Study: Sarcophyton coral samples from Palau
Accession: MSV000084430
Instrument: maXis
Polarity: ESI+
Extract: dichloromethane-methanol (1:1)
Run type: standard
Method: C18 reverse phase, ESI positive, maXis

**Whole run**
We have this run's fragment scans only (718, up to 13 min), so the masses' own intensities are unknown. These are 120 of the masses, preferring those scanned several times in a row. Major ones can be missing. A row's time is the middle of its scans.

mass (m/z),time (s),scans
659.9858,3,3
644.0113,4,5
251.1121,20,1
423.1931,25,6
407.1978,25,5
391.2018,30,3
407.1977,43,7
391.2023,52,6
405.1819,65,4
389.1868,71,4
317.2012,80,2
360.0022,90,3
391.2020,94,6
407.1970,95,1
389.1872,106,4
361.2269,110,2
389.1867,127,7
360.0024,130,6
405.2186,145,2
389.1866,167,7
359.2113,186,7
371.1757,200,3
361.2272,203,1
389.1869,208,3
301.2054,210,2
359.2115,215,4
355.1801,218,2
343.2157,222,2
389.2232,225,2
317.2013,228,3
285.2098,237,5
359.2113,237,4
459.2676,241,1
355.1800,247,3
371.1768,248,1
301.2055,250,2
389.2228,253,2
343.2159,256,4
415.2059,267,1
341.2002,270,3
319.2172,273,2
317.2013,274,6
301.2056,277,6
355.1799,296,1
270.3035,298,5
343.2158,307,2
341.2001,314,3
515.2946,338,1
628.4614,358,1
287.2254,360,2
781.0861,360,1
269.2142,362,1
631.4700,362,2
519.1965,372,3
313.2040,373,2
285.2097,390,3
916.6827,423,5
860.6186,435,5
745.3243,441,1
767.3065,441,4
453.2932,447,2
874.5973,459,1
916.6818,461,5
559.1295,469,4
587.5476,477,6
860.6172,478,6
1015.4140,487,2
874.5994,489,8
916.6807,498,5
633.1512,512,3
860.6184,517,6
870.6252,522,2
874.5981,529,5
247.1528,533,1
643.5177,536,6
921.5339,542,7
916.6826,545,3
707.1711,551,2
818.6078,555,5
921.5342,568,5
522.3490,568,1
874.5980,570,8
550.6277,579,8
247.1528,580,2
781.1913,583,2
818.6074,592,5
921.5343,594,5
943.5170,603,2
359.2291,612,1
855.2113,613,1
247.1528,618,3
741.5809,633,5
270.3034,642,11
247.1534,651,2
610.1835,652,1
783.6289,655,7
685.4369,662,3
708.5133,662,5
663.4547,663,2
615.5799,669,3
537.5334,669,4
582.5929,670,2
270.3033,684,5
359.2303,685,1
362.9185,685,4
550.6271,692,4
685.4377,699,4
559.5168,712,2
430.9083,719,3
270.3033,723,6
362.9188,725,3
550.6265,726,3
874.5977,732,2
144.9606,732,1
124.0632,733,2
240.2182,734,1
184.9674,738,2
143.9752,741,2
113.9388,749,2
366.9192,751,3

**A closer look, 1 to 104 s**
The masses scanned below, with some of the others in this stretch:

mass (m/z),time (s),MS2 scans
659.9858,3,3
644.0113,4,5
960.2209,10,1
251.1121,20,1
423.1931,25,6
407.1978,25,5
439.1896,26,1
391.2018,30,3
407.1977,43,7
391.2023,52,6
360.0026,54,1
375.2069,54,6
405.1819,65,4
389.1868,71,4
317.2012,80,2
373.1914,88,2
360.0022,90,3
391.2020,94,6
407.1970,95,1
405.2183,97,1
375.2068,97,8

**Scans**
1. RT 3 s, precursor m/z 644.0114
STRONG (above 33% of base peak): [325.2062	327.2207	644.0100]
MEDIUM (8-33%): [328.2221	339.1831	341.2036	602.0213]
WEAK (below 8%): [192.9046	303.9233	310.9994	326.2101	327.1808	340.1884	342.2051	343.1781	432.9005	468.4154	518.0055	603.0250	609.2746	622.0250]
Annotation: Likely inorganic or metal-containing ion. A better scan would help confirm this. Confidence 0.78.

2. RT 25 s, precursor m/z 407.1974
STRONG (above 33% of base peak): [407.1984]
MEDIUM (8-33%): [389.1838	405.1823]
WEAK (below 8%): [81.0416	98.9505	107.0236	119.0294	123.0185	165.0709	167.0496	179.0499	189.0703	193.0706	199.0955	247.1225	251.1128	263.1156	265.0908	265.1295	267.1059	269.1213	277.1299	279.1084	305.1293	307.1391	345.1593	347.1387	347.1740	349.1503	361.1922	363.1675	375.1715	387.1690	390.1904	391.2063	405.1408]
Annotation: Ion formula probably C24H27N2O4+.

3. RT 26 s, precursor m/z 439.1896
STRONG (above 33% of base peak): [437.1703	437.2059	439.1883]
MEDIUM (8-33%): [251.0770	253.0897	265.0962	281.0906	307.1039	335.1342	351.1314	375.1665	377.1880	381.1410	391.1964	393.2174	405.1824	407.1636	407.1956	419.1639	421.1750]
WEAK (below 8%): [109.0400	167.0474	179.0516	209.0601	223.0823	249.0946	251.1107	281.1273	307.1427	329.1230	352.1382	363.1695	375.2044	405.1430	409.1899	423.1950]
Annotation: Precursor loses CH4O to 407.1636. By mass alone: 109.0400 C5H5N2O+.

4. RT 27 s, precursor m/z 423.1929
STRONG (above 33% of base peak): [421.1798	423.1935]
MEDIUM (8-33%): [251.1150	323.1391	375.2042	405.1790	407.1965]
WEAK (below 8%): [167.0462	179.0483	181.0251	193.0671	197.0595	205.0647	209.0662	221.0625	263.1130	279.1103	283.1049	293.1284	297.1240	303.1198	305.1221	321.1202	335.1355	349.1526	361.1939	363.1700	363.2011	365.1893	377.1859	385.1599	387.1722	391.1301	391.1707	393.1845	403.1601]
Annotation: Ion formula probably C24H27N2O5+. A better scan would help confirm this.

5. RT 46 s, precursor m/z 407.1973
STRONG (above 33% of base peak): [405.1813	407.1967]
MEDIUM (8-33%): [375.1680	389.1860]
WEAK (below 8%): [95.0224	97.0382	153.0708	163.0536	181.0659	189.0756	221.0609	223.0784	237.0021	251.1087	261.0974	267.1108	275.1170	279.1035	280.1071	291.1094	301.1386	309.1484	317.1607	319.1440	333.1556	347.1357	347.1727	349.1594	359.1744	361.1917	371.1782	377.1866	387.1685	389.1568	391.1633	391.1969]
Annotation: Ion formula probably C24H27N2O4+.

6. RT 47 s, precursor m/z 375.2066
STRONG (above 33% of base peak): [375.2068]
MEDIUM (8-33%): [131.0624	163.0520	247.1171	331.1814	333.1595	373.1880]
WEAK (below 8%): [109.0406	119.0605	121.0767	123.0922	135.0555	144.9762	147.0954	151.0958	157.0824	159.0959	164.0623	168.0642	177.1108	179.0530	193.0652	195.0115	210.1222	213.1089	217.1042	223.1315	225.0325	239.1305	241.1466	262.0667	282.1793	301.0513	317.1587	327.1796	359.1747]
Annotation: Precursor loses C3H6 to 333.1595. By mass alone: 123.0922 C7H11N2+, 119.0605 C7H7N2+.

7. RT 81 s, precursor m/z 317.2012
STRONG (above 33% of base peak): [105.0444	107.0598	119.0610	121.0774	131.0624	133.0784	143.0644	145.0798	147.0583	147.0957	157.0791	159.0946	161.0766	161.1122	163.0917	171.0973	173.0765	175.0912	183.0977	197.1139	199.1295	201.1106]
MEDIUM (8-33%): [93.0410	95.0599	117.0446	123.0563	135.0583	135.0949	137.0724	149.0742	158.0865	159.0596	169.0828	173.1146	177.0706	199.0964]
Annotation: By mass alone: 117.0446 C7H5N2+, 107.0598 C6H7N2+, 105.0444 C6H5N2+, 95.0599 C5H7N2+.

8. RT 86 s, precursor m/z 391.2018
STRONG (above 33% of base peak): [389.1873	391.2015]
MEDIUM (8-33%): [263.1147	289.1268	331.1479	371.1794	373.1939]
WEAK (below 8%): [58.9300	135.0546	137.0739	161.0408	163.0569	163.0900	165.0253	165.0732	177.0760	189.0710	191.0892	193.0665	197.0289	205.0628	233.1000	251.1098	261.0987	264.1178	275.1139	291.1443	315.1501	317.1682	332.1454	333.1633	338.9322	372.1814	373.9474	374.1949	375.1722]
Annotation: Ion formula probably C24H27N2O3+.

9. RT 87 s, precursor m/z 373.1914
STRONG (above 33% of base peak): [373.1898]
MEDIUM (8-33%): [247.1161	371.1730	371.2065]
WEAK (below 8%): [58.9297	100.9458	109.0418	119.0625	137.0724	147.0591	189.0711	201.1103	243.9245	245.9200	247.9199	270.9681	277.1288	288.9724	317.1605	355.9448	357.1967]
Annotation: Ion formula probably C24H25N2O2+. This ion alone may not settle the call.

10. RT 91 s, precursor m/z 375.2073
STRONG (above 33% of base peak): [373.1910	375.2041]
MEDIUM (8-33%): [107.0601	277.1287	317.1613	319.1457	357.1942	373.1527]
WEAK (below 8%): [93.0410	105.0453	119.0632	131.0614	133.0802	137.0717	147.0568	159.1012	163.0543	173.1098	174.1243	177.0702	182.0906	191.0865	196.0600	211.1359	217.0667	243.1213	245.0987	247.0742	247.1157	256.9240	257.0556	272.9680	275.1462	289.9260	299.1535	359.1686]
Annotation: By mass alone: 159.1012 C8H15O3+, 107.0601 C6H7N2+, 105.0453 C6H5N2+.

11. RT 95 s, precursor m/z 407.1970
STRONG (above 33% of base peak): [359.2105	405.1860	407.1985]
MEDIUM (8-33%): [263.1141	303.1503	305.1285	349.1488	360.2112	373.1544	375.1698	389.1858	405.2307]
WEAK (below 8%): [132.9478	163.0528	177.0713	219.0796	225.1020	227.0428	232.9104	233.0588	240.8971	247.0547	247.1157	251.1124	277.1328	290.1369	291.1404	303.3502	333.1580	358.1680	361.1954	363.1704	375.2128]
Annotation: Precursor loses H2O to 389.1858, CH4O to 375.1698.

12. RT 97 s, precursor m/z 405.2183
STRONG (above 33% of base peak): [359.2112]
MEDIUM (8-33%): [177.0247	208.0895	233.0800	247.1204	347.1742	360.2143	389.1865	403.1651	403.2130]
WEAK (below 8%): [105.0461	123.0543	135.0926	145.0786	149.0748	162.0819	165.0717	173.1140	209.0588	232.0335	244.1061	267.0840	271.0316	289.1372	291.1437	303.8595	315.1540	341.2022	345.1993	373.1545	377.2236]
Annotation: Ion formula probably C25H29N2O3+. Confidence 0.60.
Annotated peaks:
m/z 389.1865 C24H25N2O3+ loss of CH4
m/z 377.2236 C24H29N2O2+ loss of CO
m/z 359.2112 C24H27N2O+ loss of CH2O2
m/z 347.1742 C22H23N2O2+ loss of C3H6O
m/z 341.2022 C24H25N2+ loss of CH2O2 + H2O
m/z 209.0588 C14H9O2+ loss of C11H20N2O
m/z 135.0926 C8H11N2+
m/z 123.0543 C6H7N2O+

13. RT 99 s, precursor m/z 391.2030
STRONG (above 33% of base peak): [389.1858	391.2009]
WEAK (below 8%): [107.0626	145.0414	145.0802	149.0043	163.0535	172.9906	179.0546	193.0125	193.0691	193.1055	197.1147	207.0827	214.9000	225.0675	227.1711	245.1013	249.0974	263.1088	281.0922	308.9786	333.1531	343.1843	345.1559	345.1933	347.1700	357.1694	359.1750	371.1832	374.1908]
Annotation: Ion formula probably C24H27N2O3+. A better scan would help confirm this.

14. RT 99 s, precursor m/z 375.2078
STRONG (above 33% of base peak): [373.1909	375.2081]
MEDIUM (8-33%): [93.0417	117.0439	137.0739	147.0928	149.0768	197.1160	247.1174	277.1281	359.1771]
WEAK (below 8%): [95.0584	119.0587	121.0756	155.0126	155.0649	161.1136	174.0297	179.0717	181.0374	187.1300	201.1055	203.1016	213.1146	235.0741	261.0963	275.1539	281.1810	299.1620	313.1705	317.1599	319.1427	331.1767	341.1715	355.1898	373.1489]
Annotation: Ion formula probably C24H27N2O2+.

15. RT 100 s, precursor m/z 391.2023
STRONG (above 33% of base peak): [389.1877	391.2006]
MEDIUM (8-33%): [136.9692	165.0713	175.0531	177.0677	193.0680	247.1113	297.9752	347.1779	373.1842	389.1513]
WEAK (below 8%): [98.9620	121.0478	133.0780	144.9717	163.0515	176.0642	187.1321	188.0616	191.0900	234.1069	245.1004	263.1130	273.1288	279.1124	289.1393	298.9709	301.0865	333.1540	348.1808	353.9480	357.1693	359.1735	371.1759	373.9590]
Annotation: C24H27N2O3+; most likely C24H26N2O3 as [M+H]+. No structure assigned.

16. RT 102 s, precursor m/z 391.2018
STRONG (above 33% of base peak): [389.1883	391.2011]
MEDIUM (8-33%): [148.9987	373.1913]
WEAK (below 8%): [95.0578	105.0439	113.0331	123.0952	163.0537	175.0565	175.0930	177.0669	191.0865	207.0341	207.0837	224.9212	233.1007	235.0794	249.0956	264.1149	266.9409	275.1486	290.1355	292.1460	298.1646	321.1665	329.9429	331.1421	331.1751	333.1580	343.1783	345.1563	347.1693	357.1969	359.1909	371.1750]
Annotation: C24H27N2O3+; most likely C24H26N2O3 as [M+H]+. No structure assigned.

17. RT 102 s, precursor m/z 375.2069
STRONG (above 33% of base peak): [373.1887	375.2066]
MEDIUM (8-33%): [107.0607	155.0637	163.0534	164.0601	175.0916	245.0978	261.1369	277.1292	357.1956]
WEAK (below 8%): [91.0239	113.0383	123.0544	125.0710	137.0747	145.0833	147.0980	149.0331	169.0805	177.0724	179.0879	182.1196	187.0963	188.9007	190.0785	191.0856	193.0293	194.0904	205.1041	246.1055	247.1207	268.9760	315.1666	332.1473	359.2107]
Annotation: Precursor loses H2O to 357.1956. By mass alone: 125.0710 C6H9N2O+, 113.0383 C9H5+, 107.0607 C6H7N2+.

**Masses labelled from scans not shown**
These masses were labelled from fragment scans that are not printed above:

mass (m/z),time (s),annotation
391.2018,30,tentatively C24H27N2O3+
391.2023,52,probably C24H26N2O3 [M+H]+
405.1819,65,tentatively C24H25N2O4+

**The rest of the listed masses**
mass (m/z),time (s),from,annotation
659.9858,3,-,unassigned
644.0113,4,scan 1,probably an inorganic or metal-containing ion
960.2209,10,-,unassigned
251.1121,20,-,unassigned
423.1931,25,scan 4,tentatively C24H27N2O5+
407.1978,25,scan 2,tentatively C24H27N2O4+
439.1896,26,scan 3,unassigned
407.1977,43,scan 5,tentatively C24H27N2O4+
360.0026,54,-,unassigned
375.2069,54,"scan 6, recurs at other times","unassigned (perhaps background, or a peak's tail)"
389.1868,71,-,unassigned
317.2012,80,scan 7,unassigned
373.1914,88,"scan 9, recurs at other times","tentatively C24H25N2O2+ (perhaps background, or a peak's tail)"
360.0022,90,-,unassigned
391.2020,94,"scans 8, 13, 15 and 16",probably C24H26N2O3 [M+H]+
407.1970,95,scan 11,unassigned
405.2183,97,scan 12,tentatively C25H29N2O3+
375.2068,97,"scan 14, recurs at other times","tentatively C24H27N2O2+ (perhaps background, or a peak's tail)"